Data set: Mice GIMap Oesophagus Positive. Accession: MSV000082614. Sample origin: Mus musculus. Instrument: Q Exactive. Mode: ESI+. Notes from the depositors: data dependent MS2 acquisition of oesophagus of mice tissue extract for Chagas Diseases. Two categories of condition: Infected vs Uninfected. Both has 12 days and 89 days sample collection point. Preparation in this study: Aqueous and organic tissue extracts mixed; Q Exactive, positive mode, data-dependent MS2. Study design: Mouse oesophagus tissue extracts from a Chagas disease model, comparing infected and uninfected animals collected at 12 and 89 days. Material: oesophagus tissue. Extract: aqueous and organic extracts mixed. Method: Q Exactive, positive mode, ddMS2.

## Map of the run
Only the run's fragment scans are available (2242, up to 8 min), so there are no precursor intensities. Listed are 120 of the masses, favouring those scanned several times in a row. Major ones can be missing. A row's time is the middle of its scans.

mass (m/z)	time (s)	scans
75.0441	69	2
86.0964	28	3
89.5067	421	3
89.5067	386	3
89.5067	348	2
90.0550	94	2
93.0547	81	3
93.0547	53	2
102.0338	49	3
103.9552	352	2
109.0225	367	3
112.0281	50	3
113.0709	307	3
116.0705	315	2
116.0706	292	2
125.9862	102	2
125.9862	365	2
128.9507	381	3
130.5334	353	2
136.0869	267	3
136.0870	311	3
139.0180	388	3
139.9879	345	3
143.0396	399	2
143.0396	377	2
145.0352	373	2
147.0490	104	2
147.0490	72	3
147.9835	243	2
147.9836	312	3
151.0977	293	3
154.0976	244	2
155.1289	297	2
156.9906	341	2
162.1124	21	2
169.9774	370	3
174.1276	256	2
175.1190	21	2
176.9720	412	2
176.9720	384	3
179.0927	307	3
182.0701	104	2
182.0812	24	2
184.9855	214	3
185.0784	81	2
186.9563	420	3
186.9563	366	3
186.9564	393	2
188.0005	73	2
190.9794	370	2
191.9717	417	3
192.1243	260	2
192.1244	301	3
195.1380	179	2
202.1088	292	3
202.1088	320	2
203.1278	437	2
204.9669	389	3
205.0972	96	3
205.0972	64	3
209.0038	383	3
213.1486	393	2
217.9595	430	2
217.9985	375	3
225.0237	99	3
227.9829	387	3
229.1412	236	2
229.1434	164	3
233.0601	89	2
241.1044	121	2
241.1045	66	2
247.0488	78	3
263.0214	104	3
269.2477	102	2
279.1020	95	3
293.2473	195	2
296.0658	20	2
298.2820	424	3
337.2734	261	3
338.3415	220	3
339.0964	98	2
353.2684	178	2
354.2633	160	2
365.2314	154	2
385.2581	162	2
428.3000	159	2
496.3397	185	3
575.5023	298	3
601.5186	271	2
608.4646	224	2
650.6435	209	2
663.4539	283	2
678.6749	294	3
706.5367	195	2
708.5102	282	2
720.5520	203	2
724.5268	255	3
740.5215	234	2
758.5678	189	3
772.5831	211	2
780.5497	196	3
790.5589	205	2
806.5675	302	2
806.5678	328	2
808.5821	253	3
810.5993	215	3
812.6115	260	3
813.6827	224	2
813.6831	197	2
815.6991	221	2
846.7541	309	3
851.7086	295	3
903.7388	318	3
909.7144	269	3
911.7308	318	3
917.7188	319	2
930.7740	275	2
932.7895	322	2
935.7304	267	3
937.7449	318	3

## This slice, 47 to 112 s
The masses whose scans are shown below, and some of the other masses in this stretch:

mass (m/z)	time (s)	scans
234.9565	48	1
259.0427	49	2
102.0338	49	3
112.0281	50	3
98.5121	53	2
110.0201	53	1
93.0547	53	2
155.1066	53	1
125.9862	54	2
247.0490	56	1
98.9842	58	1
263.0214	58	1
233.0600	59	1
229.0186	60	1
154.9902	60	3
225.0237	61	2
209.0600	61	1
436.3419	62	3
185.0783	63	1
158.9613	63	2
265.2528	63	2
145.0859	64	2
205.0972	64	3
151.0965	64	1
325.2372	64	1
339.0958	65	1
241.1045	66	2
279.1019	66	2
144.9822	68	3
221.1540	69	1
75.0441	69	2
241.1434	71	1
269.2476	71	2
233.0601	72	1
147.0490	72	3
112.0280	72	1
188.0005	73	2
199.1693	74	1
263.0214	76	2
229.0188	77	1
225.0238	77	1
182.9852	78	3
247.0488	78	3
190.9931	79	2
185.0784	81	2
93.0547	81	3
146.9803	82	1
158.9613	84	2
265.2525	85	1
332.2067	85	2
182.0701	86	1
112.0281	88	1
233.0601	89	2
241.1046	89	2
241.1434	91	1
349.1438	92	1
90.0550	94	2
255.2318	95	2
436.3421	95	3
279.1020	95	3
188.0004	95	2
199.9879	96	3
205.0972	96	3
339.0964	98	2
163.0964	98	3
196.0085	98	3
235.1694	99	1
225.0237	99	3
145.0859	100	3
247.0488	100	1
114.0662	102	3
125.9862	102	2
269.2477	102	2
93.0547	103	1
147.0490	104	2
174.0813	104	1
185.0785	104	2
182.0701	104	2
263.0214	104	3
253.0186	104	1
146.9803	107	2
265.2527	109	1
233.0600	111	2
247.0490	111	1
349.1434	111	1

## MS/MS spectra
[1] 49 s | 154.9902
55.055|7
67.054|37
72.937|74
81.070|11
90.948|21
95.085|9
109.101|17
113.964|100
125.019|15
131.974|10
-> Reads as iron adduct ion (FeC4H7N2O+).

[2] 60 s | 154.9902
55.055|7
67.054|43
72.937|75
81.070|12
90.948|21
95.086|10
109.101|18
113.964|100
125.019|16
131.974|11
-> Reads as iron adduct ion (FeC4H7N2O+).

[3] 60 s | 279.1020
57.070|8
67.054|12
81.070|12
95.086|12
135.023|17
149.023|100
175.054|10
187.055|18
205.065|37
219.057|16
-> Best ion formula, uncertain: C10H19N2O5S+. This spectrum alone may not be enough to confirm it.
Possible structures for C10H18N2O5S [M+H]+ (probability):
  gamma-Glutamylmethionine, CSCCC(NC(=O)CCC(N)C(=O)O)C(=O)O, p=31%
  something else, p=69%

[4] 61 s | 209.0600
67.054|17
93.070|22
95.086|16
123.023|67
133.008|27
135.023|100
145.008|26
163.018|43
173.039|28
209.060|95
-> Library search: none. Tentative formulas, best first: C14H9O2+, score 0.43. Mass differences fit 2 H2O to 173.039, C2H6O to 163.018. Low-mass fragments fit 67.054 C5H7+.

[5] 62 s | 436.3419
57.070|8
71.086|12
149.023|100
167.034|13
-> Fragment formulas: 167.034 C8H7O4+, 149.023 C8H5O3+, 71.086 C5H11+, 57.070 C4H9+. Likely formula C26H42O4 ([M+NH4]+, ion C26H46NO4+). Likely class: Benzene and substituted derivatives.
Possible structures for C26H42O4 [M+NH4]+ (probability):
  Dinonyl phthalate, CCCCCCCCCOC(=O)c1ccccc1C(=O)OCCCCCCCCC, p=11%
  Octyl decyl phthalate, CCCCCCCCCCOC(=O)c1ccccc1C(=O)OCCCCCCCC, p=5%
  1-O-heptyl 2-O-undecyl benzene-1,2-dicarboxylate, CCCCCCCCCCCOC(=O)c1ccccc1C(=O)OCCCCCCC, p=4%
  bis(2-ethylheptyl) benzene-1,2-dicarboxylate, CCCCCC(CC)COC(=O)c1ccccc1C(=O)OCC(CC)CCCCC, p=3%
  something else, p=77%

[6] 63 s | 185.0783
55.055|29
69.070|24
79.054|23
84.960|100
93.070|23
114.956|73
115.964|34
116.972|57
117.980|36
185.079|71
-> The ion is C7H14NaO4+. Much of the strong signal is not assigned to this ion.

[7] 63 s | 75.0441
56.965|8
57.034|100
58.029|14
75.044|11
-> Likely formula C3H6O2 ([M+H]+, ion C3H7O2+).
Possible structures (probability):
  propionate, CCC(=O)O as [M+H]+, p=25%
  Reuterin, O=CCCO as [M+H]+, p=13%
  Hydroxyacetone, CC(=O)CO as [M+H]+, p=11%
  Glycerol, OCC(O)CO as [M+H-H2O]+, p=5%
  something else, p=46%

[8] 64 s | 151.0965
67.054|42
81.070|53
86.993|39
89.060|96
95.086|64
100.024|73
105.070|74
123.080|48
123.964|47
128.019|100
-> Fragments: 89.060 C4H9O2+, 67.054 C5H7+. The ion is C6H15O4+. Much of the strong signal is not assigned to this ion.

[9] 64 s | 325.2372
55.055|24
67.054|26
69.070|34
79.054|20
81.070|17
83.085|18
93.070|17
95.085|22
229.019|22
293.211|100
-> Tentatively the lipid FA 18:3;O2 methyl ester (C19H32O4, [M+H]+).

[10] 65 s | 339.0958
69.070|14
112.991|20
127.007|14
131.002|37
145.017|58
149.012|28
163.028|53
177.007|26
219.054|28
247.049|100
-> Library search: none. No formula scored well. Low-mass fragments fit 69.070 C5H9+.

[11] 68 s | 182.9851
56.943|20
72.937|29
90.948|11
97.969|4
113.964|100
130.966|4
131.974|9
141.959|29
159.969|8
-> Reads as inorganic or metal-containing ion.

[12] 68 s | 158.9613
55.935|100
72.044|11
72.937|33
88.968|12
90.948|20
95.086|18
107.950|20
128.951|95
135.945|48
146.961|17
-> Reads as salt cluster ion.

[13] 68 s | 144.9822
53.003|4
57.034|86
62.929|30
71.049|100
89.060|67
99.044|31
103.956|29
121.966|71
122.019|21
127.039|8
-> Reads as inorganic or metal-containing ion. This scan alone may not settle the call.

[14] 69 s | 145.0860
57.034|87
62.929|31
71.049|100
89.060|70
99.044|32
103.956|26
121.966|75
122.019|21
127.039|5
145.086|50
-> Fragments: 71.049 C4H7O+, 57.034 C3H5O+. The ion is C7H13O3+.
Possible structures (probability):
  1-butyrylglycerol, CCCC(=O)OCC(O)CO as [M+H-H2O]+, p=21%
  3-oxopropyl butanoate, CCCC(=O)OCCC=O as [M+H]+, p=3%
  something else, p=76%

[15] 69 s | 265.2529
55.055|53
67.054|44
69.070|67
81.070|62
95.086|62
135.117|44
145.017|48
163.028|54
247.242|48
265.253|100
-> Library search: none. No formula scored well. Mass differences fit H2O to 247.242. Low-mass fragments fit 135.117 C10H15+, 95.086 C7H11+, 81.070 C6H9+, 69.070 C5H9+, 55.055 C4H7+.

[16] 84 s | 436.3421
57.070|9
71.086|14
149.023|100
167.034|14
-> Likely formula C26H42O4 ([M+NH4]+, ion C26H46NO4+). Likely class: Benzene and substituted derivatives.
Possible structures for C26H42O4 [M+NH4]+ (probability):
  Dinonyl phthalate, CCCCCCCCCOC(=O)c1ccccc1C(=O)OCCCCCCCCC, p=11%
  Octyl decyl phthalate, CCCCCCCCCCOC(=O)c1ccccc1C(=O)OCCCCCCCC, p=5%
  1-O-heptyl 2-O-undecyl benzene-1,2-dicarboxylate, CCCCCCCCCCCOC(=O)c1ccccc1C(=O)OCCCCCCC, p=4%
  bis(2-ethylheptyl) benzene-1,2-dicarboxylate, CCCCCC(CC)COC(=O)c1ccccc1C(=O)OCC(CC)CCCCC, p=3%
  something else, p=77%

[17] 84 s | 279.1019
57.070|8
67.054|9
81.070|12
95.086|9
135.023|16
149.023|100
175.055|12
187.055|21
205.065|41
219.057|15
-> Best ion formula, uncertain: C10H19N2O5S+. This spectrum alone may not be enough to confirm it.
Possible structures for C10H18N2O5S [M+H]+ (probability):
  gamma-Glutamylmethionine, CSCCC(NC(=O)CCC(N)C(=O)O)C(=O)O, p=31%
  something else, p=69%

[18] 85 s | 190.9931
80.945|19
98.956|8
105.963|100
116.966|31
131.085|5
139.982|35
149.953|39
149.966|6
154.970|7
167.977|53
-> Reads as inorganic or metal-containing ion.

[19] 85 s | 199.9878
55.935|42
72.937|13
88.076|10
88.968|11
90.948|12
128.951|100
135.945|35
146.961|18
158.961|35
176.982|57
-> Reads as inorganic or metal-containing ion.

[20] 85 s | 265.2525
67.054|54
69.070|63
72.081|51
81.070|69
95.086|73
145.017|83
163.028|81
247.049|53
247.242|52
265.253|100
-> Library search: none. No formula scored well. Mass differences fit H2O to 247.242. Low-mass fragments fit 95.086 C7H11+, 81.070 C6H9+, 69.070 C5H9+, 67.054 C5H7+.

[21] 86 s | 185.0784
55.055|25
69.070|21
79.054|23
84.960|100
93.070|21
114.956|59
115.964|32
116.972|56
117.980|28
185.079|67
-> The ion is C7H14NaO4+. Much of the strong signal is not assigned to this ion.

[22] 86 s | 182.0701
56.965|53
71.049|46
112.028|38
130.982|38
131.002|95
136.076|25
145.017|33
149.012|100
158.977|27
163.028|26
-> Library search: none. No formula scored well. Low-mass fragments fit 136.076 C8H10NO+, 71.049 C4H7O+. Commonly read as 136.076 (tyrosine immonium), though other structures fit.

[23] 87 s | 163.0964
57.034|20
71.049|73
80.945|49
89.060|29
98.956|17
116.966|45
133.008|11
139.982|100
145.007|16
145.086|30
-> The ion is C7H15O4+. Much of the strong signal is not assigned to this ion.

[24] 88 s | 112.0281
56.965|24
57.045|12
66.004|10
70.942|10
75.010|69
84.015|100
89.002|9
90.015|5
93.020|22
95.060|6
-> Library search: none. No formula scored well.

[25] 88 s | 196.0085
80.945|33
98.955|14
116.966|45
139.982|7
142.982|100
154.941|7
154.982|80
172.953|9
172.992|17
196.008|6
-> Reads as inorganic or metal-containing ion.

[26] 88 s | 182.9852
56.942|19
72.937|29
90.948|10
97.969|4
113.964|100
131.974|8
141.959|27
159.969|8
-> Reads as inorganic or metal-containing ion.

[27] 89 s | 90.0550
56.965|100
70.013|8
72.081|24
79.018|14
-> The ion is C3H8NO2+. This scan alone may not settle the call. Much of the strong signal is not assigned to this ion.

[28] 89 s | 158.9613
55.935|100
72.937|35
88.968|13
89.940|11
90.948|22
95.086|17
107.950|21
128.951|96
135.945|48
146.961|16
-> Reads as salt cluster ion.

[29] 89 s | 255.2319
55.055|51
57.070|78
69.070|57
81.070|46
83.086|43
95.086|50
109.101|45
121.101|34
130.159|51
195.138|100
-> Peaks explained: 69.070 C5H9+, 57.070 C4H9+. The ion is C16H31O2+. Likely class: Fatty Acyls.

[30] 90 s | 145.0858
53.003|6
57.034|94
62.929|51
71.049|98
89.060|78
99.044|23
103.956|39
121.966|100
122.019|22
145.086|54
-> Fragments: 89.060 C4H9O2+, 71.049 C4H7O+, 57.034 C3H5O+. The ion is C7H13O3+.
Possible structures (probability):
  1-butyrylglycerol, CCCC(=O)OCC(O)CO as [M+H-H2O]+, p=21%
  3-oxopropyl butanoate, CCCC(=O)OCCC=O as [M+H]+, p=3%
  something else, p=76%

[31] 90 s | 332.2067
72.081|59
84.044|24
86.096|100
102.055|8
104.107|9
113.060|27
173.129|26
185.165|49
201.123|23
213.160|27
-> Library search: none. No formula scored well. Low-mass fragments fit 173.129 C8H17N2O2+, 113.060 C6H9O2+, 86.096 C5H12N+, 84.044 C4H6NO+, 72.081 C4H10N+. Commonly read as 86.096 (leucine or isoleucine immonium), 84.044 (glutamate or glutamine fragment), though other structures fit.

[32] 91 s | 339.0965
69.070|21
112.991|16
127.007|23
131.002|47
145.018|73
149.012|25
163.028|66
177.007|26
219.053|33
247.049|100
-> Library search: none. No formula scored well. Low-mass fragments fit 69.070 C5H9+.

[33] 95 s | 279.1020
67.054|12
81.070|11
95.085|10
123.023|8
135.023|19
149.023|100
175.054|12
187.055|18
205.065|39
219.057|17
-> Tentatively gamma-Glutamylmethionine, CSCCC(NC(=O)CCC(N)C(=O)O)C(=O)O or a related isomer (C10H18N2O5S, [M+H]+). This spectrum alone may not be enough to confirm it.
Possible structures for C10H18N2O5S [M+H]+ (probability):
  gamma-Glutamylmethionine, CSCCC(NC(=O)CCC(N)C(=O)O)C(=O)O, p=18%
  something else, p=82%

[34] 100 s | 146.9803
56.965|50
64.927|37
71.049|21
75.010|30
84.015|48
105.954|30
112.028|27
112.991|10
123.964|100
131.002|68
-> Reads as inorganic or metal-containing ion. This scan alone may not settle the call.

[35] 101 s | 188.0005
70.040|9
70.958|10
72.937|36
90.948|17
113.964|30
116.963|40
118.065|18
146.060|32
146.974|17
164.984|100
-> Reads as iron adduct ion (FeC5H10NO3+).

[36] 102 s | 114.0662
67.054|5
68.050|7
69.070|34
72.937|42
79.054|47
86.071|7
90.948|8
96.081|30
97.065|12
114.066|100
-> The ion is C4H8N3O+.

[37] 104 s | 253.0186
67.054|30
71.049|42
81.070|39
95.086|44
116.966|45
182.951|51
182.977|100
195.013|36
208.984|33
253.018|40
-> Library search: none. No formula scored well. Low-mass fragments fit 67.054 C5H7+.

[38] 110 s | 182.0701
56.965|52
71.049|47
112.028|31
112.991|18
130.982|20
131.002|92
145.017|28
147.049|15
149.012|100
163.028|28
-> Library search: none. No formula scored well. Low-mass fragments fit 71.049 C4H7O+.

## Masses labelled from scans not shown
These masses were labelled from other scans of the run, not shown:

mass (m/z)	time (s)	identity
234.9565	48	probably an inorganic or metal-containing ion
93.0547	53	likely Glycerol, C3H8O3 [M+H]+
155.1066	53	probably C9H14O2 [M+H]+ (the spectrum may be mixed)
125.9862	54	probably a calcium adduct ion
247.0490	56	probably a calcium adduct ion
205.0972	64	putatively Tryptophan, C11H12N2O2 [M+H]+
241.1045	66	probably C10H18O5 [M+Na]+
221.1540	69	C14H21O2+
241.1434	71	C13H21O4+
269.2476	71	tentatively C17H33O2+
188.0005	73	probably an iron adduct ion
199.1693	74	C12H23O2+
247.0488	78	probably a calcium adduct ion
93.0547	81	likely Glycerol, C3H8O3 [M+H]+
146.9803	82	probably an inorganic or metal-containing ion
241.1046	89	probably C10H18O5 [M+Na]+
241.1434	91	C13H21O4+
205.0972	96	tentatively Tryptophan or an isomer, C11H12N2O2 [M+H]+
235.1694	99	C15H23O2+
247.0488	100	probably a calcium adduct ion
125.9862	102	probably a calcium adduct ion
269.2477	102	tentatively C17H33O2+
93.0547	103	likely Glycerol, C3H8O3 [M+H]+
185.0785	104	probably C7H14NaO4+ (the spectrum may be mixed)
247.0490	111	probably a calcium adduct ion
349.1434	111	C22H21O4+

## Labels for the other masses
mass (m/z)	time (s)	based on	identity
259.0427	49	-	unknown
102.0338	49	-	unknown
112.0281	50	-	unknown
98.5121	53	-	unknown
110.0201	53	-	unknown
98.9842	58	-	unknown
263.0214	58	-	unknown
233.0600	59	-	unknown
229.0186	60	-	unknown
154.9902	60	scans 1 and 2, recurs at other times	probably an iron adduct ion (perhaps background, or a peak's tail)
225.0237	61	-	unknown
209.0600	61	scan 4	unknown
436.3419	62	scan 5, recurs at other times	probably C26H42O4 [M+NH4]+ (perhaps background, or a peak's tail)
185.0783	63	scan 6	probably C7H14NaO4+ (the spectrum may be mixed)
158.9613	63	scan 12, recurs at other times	probably a salt cluster ion (perhaps background, or a peak's tail)
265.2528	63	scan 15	unknown
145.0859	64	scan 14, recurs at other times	C7H13O3+ (perhaps background, or a peak's tail)
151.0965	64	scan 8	probably C6H15O4+ (the spectrum may be mixed)
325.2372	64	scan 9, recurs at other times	tentatively FA 18:3;O2 methyl ester, C19H32O4 [M+H]+ (perhaps background, or a peak's tail)
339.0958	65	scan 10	unknown
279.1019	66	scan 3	tentatively C10H19N2O5S+
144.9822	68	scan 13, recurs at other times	probably an inorganic or metal-containing ion (perhaps background, or a peak's tail)
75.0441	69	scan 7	probably C3H6O2 [M+H]+
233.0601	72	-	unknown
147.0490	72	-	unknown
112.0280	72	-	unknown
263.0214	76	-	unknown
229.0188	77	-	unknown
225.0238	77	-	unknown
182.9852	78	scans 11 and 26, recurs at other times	probably an inorganic or metal-containing ion (perhaps background, or a peak's tail)
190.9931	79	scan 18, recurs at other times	probably an inorganic or metal-containing ion (perhaps background, or a peak's tail)
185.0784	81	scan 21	probably C7H14NaO4+ (the spectrum may be mixed)
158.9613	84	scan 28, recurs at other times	probably a salt cluster ion (perhaps background, or a peak's tail)
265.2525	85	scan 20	unknown
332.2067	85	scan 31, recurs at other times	unknown (perhaps background, or a peak's tail)
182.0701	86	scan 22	unknown
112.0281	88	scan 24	unknown
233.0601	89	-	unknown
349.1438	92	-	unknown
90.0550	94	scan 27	probably C3H8NO2+ (the spectrum may be mixed)
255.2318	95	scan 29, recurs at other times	C16H31O2+ (perhaps background, or a peak's tail)
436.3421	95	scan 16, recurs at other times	probably C26H42O4 [M+NH4]+ (perhaps background, or a peak's tail)
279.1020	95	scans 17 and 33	tentatively gamma-Glutamylmethionine or an isomer, C10H18N2O5S [M+H]+
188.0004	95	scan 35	probably an iron adduct ion
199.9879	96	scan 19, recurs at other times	probably an inorganic or metal-containing ion (perhaps background, or a peak's tail)
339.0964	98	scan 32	unknown
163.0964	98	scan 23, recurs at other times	probably C7H15O4+ (the spectrum may be mixed) (perhaps background, or a peak's tail)
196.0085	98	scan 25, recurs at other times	probably an inorganic or metal-containing ion (perhaps background, or a peak's tail)
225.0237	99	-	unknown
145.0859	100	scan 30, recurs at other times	C7H13O3+ (perhaps background, or a peak's tail)
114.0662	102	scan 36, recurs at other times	probably C4H8N3O+ (perhaps background, or a peak's tail)
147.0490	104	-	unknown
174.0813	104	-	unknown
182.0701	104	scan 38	unknown
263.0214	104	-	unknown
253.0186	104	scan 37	unknown
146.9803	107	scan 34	probably an inorganic or metal-containing ion
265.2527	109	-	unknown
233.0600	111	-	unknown